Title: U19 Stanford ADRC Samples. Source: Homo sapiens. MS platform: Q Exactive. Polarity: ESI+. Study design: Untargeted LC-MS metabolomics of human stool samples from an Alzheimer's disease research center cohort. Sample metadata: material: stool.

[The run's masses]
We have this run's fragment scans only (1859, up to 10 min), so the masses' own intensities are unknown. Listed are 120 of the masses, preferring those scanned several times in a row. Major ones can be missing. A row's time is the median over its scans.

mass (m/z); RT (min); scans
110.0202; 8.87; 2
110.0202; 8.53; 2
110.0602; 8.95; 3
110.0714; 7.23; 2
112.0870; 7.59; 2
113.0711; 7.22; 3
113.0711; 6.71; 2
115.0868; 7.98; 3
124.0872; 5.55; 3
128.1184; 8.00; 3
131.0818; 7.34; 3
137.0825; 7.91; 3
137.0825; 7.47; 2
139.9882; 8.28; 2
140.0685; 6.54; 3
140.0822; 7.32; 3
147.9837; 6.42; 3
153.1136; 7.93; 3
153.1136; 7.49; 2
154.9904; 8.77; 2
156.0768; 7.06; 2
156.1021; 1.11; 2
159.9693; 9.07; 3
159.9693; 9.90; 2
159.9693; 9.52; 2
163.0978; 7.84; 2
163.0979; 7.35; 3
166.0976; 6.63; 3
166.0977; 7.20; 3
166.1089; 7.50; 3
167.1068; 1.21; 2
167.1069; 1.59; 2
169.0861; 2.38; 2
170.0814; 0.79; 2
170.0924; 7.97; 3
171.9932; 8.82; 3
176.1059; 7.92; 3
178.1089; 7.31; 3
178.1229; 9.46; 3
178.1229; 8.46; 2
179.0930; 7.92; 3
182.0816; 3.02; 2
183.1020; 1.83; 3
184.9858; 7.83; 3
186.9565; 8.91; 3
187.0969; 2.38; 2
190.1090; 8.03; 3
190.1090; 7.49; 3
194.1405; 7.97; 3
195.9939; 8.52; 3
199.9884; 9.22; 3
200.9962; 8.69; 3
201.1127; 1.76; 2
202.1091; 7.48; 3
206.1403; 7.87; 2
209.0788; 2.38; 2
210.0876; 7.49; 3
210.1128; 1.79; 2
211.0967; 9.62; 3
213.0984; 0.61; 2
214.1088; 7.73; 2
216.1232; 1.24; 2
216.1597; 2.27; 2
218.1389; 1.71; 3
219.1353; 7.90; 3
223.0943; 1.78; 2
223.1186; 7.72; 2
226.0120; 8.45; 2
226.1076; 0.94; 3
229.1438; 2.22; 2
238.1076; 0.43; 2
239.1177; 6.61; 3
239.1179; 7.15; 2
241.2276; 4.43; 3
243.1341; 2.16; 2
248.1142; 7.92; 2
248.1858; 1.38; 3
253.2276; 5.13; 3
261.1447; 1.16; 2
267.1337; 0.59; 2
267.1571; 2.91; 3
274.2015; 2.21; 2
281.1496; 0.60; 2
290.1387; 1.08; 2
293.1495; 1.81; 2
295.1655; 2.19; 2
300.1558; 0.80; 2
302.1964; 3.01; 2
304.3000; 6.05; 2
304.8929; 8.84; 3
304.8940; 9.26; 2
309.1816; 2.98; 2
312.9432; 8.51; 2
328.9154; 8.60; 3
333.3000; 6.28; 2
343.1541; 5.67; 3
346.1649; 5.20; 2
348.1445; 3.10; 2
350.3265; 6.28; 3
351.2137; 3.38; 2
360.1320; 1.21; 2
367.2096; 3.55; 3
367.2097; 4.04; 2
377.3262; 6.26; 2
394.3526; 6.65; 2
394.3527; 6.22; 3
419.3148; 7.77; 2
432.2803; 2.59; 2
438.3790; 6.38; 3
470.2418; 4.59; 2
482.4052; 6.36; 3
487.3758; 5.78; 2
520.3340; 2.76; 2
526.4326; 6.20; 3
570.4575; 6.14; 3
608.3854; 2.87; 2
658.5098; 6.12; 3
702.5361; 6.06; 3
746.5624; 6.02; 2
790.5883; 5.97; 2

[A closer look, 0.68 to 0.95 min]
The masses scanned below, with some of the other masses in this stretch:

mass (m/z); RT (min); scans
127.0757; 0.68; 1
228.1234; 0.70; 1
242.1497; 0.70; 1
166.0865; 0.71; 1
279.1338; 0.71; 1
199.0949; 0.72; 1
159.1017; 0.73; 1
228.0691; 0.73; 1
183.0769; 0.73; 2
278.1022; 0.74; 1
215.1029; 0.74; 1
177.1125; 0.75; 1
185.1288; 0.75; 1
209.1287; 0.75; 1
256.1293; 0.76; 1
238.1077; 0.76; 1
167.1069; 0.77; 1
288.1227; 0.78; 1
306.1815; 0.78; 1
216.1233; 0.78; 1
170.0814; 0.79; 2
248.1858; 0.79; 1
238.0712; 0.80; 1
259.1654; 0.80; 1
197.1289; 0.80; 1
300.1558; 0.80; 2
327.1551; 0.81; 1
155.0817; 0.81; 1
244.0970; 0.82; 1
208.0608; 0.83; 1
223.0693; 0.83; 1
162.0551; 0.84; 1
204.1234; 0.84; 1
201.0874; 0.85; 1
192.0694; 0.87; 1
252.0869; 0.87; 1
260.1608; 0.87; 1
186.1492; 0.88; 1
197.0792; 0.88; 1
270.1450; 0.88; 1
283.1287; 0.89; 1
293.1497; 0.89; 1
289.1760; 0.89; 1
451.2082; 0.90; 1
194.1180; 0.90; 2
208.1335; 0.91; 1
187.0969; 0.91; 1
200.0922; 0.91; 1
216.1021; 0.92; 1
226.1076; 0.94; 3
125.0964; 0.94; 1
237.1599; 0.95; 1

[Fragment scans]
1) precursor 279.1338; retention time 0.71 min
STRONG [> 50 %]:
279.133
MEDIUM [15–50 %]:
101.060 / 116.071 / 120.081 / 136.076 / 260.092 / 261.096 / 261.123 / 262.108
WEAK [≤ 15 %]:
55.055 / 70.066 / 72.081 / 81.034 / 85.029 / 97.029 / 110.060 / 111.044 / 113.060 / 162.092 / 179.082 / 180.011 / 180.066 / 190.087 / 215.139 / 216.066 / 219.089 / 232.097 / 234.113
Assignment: Ion formula probably C14H19N2O4+. A better scan would help confirm this. Confidence 0.89.
Fragment ions: 55.055 = C4H7+; 70.066 = C4H8N+; 72.081 = C4H10N+; 81.034 = C5H5O+; 85.029 = C4H5O2+; 97.029 = C5H5O2+; 101.060 = C5H9O2+; 110.060 = C6H8NO+; 111.044 = C6H7O2+; 113.060 = C6H9O2+; 116.071 = C5H10NO2+; 120.081 = C8H10N+; 136.076 = C8H10NO+; 162.092 = C10H12NO+; 179.082 = C9H11N2O2+; 180.066 = C9H10NO3+; 190.087 = C11H12NO2+; 216.066 = C12H10NO3+; 219.089 = C12H13NO3+•; 232.097 = C13H14NO3+; 234.113 = C13H16NO3+; 261.123 = C14H17N2O3+; 262.108 = C14H16NO4+; 279.133 = precursor

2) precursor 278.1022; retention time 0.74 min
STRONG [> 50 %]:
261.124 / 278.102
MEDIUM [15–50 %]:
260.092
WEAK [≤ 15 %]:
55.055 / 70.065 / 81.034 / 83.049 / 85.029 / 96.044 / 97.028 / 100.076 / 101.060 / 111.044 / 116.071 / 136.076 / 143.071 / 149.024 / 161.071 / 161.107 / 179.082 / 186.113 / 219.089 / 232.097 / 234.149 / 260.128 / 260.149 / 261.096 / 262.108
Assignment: Precursor loses H2O to 260.092. Low-mass fragments fit 136.076 C8H10NO+, 116.071 C5H10NO2+, 111.044 C6H7O2+, 101.060 C5H9O2+, 100.076 C5H10NO+, 81.034 C5H5O+, 55.055 C4H7+.

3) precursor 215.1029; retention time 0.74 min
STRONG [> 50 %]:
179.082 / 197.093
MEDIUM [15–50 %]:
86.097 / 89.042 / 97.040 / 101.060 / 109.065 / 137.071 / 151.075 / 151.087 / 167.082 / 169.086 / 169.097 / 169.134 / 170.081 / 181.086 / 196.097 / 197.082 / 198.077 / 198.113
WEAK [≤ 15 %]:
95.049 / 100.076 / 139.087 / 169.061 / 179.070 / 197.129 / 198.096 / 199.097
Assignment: C9H15N2O4+; most likely C9H14N2O4 as [M+H]+. No structure assigned. Confidence 0.82.
Fragment ions: 86.097 = C5H12N+; 95.049 = C6H7O+; 97.040 = C4H5N2O+; 100.076 = C5H10NO+; 101.060 = C5H9O2+; 109.065 = C7H9O+; 137.071 = C7H9N2O+; 139.087 = C7H11N2O+; 151.087 = C8H11N2O+; 167.082 = C8H11N2O2+; 169.061 = C7H9N2O3+; 169.097 = C8H13N2O2+; 170.081 = C8H12NO3+; 179.082 = C9H11N2O2+; 197.093 = C9H13N2O3+; 198.077 = C9H12NO4+
Structure candidates for C9H14N2O4 [M+H]+, most likely first: 0.10 O=C(O)CCCC1OCC2NC(=O)NC21 (in silico); 0.90 other

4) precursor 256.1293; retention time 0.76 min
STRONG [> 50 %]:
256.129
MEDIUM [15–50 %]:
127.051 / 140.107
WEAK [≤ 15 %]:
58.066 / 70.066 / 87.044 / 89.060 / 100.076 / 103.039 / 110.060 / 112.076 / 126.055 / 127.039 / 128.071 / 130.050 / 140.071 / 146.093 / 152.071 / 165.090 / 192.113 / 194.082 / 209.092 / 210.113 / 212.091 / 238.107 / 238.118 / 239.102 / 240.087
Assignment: The ion is C11H18N3O4+. Confidence 0.98.
Fragment ions: 58.066 = C3H8N+; 70.066 = C4H8N+; 87.044 = C4H7O2+; 89.060 = C4H9O2+; 100.076 = C5H10NO+; 103.039 = C4H7O3+; 110.060 = C6H8NO+; 112.076 = C6H10NO+; 126.055 = C6H8NO2+; 127.039 = C6H7O3+; 127.051 = C5H7N2O2+; 128.071 = C6H10NO2+; 130.050 = C5H8NO3+; 140.071 = C7H10NO2+; 140.107 = C8H14NO+; 146.093 = C5H12N3O2+; 152.071 = C8H10NO2+; 165.090 = C8H11N3O+•; 192.113 = C10H14N3O+; 194.082 = C10H12NO3+; 209.092 = C10H13N2O3+; 212.091 = C10H14NO4+; 238.118 = C11H16N3O3+; 239.102 = C11H15N2O4+; 256.129 = precursor

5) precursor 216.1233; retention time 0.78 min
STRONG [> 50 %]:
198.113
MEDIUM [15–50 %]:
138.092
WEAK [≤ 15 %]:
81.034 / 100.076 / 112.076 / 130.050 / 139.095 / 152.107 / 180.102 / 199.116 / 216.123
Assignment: C10H18NO4+; most likely C10H17NO4 as [M+H]+. No structure assigned. Confidence 0.91.
Fragment ions: 138.092 = C8H12NO+; 152.107 = C9H14NO+; 180.102 = C10H14NO2+; 198.113 = C10H16NO3+; 216.123 = precursor
Structure candidates for C10H17NO4 [M+H]+, most likely first: 0.20 2-(cyclopentylamino)pentanedioic acid, O=C(O)CCC(NC1CCCC1)C(=O)O; 0.80 other

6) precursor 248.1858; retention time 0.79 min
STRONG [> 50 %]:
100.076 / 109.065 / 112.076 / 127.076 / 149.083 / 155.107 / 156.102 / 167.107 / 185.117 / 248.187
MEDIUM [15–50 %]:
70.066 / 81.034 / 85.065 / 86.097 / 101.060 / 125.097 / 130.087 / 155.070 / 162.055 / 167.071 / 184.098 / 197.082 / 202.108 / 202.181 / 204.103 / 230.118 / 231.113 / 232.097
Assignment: The ion is C12H26NO4+. Confidence 0.95.
Fragment ions: 70.066 = C4H8N+; 81.034 = C5H5O+; 85.065 = C5H9O+; 86.097 = C5H12N+; 100.076 = C5H10NO+; 101.060 = C5H9O2+; 109.065 = C7H9O+; 112.076 = C6H10NO+; 125.097 = C8H13O+; 127.076 = C7H11O2+; 130.087 = C6H12NO2+; 155.107 = C9H15O2+; 167.107 = C10H15O2+; 185.117 = C10H17O3+; 202.181 = C11H24NO2+; 248.187 = precursor

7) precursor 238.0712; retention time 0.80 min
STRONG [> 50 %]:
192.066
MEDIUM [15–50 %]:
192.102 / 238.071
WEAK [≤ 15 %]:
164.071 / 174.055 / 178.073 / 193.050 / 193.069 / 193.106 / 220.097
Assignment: C11H12NO5+; most likely C11H11NO5 as [M+H]+. No structure assigned. Confidence 0.95.
Fragment ions: 164.071 = C9H10NO2+; 192.066 = C10H10NO3+; 238.071 = precursor

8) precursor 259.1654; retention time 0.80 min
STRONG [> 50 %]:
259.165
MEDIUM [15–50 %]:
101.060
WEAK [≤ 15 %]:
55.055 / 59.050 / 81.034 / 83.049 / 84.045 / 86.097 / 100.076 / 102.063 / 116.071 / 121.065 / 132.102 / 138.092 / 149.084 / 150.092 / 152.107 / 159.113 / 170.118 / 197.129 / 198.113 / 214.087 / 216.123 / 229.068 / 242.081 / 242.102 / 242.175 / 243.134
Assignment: The ion is C12H23N2O4+. Confidence 0.99.
Fragment ions: 55.055 = C4H7+; 59.050 = C3H7O+; 83.049 = C5H7O+; 84.045 = C4H6NO+; 86.097 = C5H12N+; 100.076 = C5H10NO+; 101.060 = C5H9O2+; 121.065 = C8H9O+; 132.102 = C6H14NO2+; 138.092 = C8H12NO+; 150.092 = C9H12NO+; 152.107 = C9H14NO+; 159.113 = C7H15N2O2+; 170.118 = C9H16NO2+; 197.129 = C10H17N2O2+; 198.113 = C10H16NO3+; 216.123 = C10H18NO4+; 243.134 = C11H19N2O4+; 259.165 = precursor

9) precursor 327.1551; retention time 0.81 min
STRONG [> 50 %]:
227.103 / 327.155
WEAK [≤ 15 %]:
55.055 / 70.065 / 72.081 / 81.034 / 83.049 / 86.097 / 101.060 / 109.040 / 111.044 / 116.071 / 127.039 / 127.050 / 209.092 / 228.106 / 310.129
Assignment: Ion formula probably C15H23N2O6+. Confidence 0.73.
Fragment ions: 55.055 = C4H7+; 70.065 = C4H8N+; 101.060 = C5H9O2+; 127.050 = C5H7N2O2+; 227.103 = C10H15N2O4+; 327.155 = precursor

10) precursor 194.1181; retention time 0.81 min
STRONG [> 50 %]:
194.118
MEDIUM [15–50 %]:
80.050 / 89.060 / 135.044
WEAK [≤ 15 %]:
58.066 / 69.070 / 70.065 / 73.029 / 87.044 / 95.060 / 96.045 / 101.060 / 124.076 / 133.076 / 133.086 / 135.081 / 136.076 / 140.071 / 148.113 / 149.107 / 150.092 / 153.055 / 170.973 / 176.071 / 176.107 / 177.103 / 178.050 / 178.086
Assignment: The ion is C11H16NO2+. Confidence 0.90.
Fragment ions: 58.066 = C3H8N+; 69.070 = C5H9+; 70.065 = C4H8N+; 73.029 = C3H5O2+; 80.050 = C5H6N+; 87.044 = C4H7O2+; 96.045 = C5H6NO+; 101.060 = C5H9O2+; 124.076 = C7H10NO+; 135.044 = C8H7O2+; 135.081 = C9H11O+; 136.076 = C8H10NO+; 140.071 = C7H10NO2+; 148.113 = C10H14N+; 150.092 = C9H12NO+; 176.107 = C11H14NO+; 178.086 = C10H12NO2+; 194.118 = precursor

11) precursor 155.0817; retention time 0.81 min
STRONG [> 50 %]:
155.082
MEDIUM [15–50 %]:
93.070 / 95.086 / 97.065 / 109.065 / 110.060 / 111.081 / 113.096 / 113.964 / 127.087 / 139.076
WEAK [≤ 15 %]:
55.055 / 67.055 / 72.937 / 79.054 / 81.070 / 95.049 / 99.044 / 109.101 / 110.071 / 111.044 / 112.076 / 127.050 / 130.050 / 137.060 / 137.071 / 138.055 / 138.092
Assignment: The ion is C7H11N2O2+. Confidence 0.99.
Fragment ions: 55.055 = C4H7+; 67.055 = C5H7+; 79.054 = C6H7+; 81.070 = C6H9+; 95.049 = C6H7O+; 97.065 = C6H9O+; 99.044 = C5H7O2+; 110.060 = C6H8NO+; 111.044 = C6H7O2+; 112.076 = C6H10NO+; 127.050 = C5H7N2O2+; 127.087 = C6H11N2O+; 137.071 = C7H9N2O+; 138.055 = C7H8NO2+; 155.082 = precursor

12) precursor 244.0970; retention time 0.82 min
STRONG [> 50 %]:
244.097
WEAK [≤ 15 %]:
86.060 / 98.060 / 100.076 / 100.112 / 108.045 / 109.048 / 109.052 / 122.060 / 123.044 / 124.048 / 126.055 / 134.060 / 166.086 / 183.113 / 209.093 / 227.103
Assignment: The ion is C14H14NO3+. Confidence 1.00.
Fragment ions: 86.060 = C4H8NO+; 98.060 = C5H8NO+; 108.045 = C6H6NO+; 122.060 = C7H8NO+; 123.044 = C7H7O2+; 126.055 = C6H8NO2+; 134.060 = C8H8NO+; 244.097 = precursor

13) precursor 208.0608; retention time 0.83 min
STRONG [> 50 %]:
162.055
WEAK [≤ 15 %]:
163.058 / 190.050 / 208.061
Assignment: C10H10NO4+; most likely C10H9NO4 as [M+H]+. No structure assigned. Confidence 0.98.
Fragment ions: 162.055 = C9H8NO2+; 208.061 = precursor

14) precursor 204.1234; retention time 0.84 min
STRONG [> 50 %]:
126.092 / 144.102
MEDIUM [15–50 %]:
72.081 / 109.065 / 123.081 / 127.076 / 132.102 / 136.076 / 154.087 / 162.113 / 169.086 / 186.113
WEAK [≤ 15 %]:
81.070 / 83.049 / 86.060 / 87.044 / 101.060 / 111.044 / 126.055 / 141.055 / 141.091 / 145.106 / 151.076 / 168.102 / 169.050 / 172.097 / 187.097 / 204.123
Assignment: The ion is C9H18NO4+. Confidence 0.99.
Fragment ions: 72.081 = C4H10N+; 81.070 = C6H9+; 83.049 = C5H7O+; 86.060 = C4H8NO+; 87.044 = C4H7O2+; 101.060 = C5H9O2+; 109.065 = C7H9O+; 111.044 = C6H7O2+; 123.081 = C8H11O+; 126.055 = C6H8NO2+; 126.092 = C7H12NO+; 127.076 = C7H11O2+; 132.102 = C6H14NO2+; 136.076 = C8H10NO+; 141.055 = C7H9O3+; 141.091 = C8H13O2+; 144.102 = C7H14NO2+; 151.076 = C9H11O2+; 154.087 = C8H12NO2+; 162.113 = C7H16NO3+; 168.102 = C9H14NO2+; 169.086 = C9H13O3+; 172.097 = C8H14NO3+; 186.113 = C9H16NO3+; 187.097 = C9H15O4+; 204.123 = precursor

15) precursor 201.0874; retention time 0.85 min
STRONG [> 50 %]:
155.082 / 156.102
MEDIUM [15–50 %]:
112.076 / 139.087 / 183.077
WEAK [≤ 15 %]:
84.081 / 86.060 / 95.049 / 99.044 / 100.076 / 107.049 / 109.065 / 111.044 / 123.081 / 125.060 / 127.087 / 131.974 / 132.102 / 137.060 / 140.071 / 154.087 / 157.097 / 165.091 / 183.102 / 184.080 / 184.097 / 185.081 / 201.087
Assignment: C8H13N2O4+; most likely C8H12N2O4 as [M+H]+. No structure assigned. Confidence 0.91.
Fragment ions: 84.081 = C5H10N+; 86.060 = C4H8NO+; 95.049 = C6H7O+; 99.044 = C5H7O2+; 100.076 = C5H10NO+; 107.049 = C7H7O+; 112.076 = C6H10NO+; 127.087 = C6H11N2O+; 139.087 = C7H11N2O+; 140.071 = C7H10NO2+; 155.082 = C7H11N2O2+; 183.077 = C8H11N2O3+; 201.087 = precursor

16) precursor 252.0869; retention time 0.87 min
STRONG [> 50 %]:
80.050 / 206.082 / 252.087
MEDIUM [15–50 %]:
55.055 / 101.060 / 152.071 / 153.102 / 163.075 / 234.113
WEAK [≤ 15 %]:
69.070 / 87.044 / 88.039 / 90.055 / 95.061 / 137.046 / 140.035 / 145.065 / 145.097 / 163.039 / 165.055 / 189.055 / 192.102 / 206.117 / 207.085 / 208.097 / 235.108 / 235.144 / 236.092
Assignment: C12H14NO5+; most likely C12H13NO5 as [M+H]+. No structure assigned. Confidence 0.81.
Fragment ions: 55.055 = C4H7+; 69.070 = C5H9+; 80.050 = C5H6N+; 87.044 = C4H7O2+; 88.039 = C3H6NO2+; 90.055 = C3H8NO2+; 101.060 = C5H9O2+; 140.035 = C6H6NO3+; 145.065 = C10H9O+; 152.071 = C8H10NO2+; 163.039 = C9H7O3+; 163.075 = C10H11O2+; 165.055 = C9H9O3+; 189.055 = C11H9O3+; 206.082 = C11H12NO3+; 208.097 = C11H14NO3+; 252.087 = precursor

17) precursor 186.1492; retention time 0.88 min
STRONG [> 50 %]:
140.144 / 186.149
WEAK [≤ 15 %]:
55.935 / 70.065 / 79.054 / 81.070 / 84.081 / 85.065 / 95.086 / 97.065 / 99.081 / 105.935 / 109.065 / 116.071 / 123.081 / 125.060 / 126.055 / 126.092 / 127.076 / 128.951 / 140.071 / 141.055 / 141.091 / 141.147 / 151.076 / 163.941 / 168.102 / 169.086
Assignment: C10H20NO2+; most likely C10H19NO2 as [M+H]+. No structure assigned. Confidence 0.96.
Fragment ions: 70.065 = C4H8N+; 81.070 = C6H9+; 84.081 = C5H10N+; 95.086 = C7H11+; 97.065 = C6H9O+; 99.081 = C6H11O+; 109.065 = C7H9O+; 123.081 = C8H11O+; 126.092 = C7H12NO+; 127.076 = C7H11O2+; 140.144 = C9H18N+; 141.091 = C8H13O2+; 186.149 = precursor

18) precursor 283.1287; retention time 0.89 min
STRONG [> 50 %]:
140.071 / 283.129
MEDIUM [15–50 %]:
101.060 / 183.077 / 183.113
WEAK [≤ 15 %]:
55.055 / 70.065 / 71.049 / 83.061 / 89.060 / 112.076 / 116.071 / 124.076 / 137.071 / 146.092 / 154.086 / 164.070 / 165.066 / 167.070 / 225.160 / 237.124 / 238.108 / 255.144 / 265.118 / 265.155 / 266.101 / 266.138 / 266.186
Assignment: C13H19N2O5+; most likely C13H18N2O5 as [M+H]+. No structure assigned. Confidence 0.84.
Fragment ions: 55.055 = C4H7+; 70.065 = C4H8N+; 71.049 = C4H7O+; 83.061 = C4H7N2+; 89.060 = C4H9O2+; 101.060 = C5H9O2+; 112.076 = C6H10NO+; 116.071 = C5H10NO2+; 124.076 = C7H10NO+; 137.071 = C7H9N2O+; 140.071 = C7H10NO2+; 154.086 = C8H12NO2+; 164.070 = C9H10NO2+; 165.066 = C8H9N2O2+; 167.070 = C9H11O3+; 183.077 = C8H11N2O3+; 183.113 = C9H15N2O2+; 237.124 = C12H17N2O3+; 238.108 = C12H16NO4+; 265.118 = C13H17N2O4+; 283.129 = precursor

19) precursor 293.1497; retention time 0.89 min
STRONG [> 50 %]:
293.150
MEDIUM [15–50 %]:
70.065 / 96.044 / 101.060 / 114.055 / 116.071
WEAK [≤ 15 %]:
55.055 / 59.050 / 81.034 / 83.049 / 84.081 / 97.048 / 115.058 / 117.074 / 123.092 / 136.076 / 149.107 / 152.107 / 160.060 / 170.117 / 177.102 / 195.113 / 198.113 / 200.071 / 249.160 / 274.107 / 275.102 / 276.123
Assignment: Ion formula probably C15H21N2O4+. This ion alone may not settle the call. Confidence 0.75.
Fragment ions: 55.055 = C4H7+; 59.050 = C3H7O+; 70.065 = C4H8N+; 81.034 = C5H5O+; 83.049 = C5H7O+; 96.044 = C5H6NO+; 101.060 = C5H9O2+; 114.055 = C5H8NO2+; 116.071 = C5H10NO2+; 149.107 = C9H13N2+; 152.107 = C9H14NO+; 177.102 = C10H13N2O+; 195.113 = C10H15N2O2+; 198.113 = C10H16NO3+; 249.160 = C14H21N2O2+; 276.123 = C15H18NO4+; 293.150 = precursor

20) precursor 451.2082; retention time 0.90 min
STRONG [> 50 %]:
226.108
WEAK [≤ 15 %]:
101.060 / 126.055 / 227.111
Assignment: Possibly a dimer of the ion at 226.108. Low-mass fragments fit 126.055 C6H8NO2+, 101.060 C5H9O2+.

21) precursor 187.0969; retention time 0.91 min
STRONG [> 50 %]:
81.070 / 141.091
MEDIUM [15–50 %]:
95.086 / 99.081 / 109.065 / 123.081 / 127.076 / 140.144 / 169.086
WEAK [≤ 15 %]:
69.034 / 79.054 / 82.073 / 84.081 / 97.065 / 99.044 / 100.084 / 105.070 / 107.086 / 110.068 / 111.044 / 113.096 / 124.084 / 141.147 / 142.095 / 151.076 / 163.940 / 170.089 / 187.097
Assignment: C9H15O4+; most likely C9H14O4 as [M+H]+. No structure assigned. Confidence 0.95.
Fragment ions: 79.054 = C6H7+; 81.070 = C6H9+; 95.086 = C7H11+; 97.065 = C6H9O+; 99.081 = C6H11O+; 109.065 = C7H9O+; 111.044 = C6H7O2+; 123.081 = C8H11O+; 127.076 = C7H11O2+; 141.091 = C8H13O2+; 151.076 = C9H11O2+; 169.086 = C9H13O3+; 187.097 = precursor

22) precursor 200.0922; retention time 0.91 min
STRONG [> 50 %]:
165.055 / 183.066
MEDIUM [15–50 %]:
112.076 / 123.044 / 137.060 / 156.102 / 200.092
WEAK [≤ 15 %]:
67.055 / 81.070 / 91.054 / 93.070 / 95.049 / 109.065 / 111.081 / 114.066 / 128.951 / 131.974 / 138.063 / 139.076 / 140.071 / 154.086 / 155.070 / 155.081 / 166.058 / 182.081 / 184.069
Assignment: The ion is C9H14NO4+. Confidence 0.95.
Fragment ions: 67.055 = C5H7+; 91.054 = C7H7+; 95.049 = C6H7O+; 109.065 = C7H9O+; 111.081 = C7H11O+; 112.076 = C6H10NO+; 123.044 = C7H7O2+; 137.060 = C8H9O2+; 154.086 = C8H12NO2+; 155.070 = C8H11O3+; 156.102 = C8H14NO2+; 165.055 = C9H9O3+; 182.081 = C9H12NO3+; 183.066 = C9H11O4+; 200.092 = precursor

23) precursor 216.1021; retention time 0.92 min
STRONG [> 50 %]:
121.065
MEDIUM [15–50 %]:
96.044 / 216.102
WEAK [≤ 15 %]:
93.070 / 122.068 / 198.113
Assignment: C13H14NO2+; most likely C13H13NO2 as [M+H]+. No structure assigned. Confidence 0.80.
Fragment ions: 96.044 = C5H6NO+; 121.065 = C8H9O+; 216.102 = precursor

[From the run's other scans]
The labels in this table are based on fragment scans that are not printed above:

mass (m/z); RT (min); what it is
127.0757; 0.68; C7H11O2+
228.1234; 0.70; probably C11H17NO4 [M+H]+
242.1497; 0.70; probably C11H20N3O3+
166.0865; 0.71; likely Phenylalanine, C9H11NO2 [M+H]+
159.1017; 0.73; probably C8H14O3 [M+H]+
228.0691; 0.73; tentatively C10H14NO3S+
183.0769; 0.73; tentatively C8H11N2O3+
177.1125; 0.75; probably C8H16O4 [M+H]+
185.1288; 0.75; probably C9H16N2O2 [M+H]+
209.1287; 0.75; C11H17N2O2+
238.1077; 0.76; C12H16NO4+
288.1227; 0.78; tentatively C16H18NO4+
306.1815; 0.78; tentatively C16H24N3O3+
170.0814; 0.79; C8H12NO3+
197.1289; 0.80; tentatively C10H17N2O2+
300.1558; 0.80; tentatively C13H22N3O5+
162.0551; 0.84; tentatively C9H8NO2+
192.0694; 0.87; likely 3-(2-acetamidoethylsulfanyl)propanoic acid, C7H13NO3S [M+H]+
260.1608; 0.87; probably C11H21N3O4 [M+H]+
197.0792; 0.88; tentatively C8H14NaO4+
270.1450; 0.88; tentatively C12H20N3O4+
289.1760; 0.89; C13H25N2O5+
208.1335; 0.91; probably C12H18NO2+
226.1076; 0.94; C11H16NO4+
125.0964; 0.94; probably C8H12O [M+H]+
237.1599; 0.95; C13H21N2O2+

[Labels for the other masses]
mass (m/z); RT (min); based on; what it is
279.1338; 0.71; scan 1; tentatively C14H19N2O4+
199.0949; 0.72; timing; probably [M+Na]+ of the molecule that gives 177.1125 (C8H16O4)
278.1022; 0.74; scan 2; no label
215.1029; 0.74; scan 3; probably C9H14N2O4 [M+H]+
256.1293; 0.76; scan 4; C11H18N3O4+
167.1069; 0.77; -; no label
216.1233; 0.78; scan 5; probably C10H17NO4 [M+H]+
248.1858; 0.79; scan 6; C12H26NO4+
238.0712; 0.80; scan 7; probably C11H11NO5 [M+H]+
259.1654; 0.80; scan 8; C12H23N2O4+
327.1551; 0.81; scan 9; tentatively C15H23N2O6+
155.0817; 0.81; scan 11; C7H11N2O2+
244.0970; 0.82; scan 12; C14H14NO3+
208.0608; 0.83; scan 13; probably C10H9NO4 [M+H]+
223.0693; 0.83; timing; probably [M+Na]+ of the molecule that gives 201.0874 (C8H12N2O4)
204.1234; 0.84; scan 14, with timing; probably [M+NH4]+ of the molecule that gives 187.0969 (C9H14O4)
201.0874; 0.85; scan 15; probably C8H12N2O4 [M+H]+
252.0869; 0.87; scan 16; probably C12H13NO5 [M+H]+
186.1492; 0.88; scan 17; probably C10H19NO2 [M+H]+
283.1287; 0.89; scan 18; probably C13H18N2O5 [M+H]+
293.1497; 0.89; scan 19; tentatively C15H21N2O4+
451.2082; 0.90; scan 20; no label
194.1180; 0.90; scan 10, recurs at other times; C11H16NO2+ (perhaps background, or a peak's tail)
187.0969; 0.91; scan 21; probably C9H14O4 [M+H]+
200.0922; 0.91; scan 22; C9H14NO4+
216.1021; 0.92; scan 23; probably C13H13NO2 [M+H]+

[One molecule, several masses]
- At 0.75 min, 2 masses probably come from one molecule, C8H16O4: 177.1125 [M+H]+ and 199.0949 [M+Na]+.
- At 0.85 min, 2 masses probably come from one molecule, C8H12N2O4: 201.0874 [M+H]+ and 223.0693 [M+Na]+.
- At 0.91 min, 2 masses probably come from one molecule, C9H14O4: 187.0969 [M+H]+ and 204.1234 [M+NH4]+.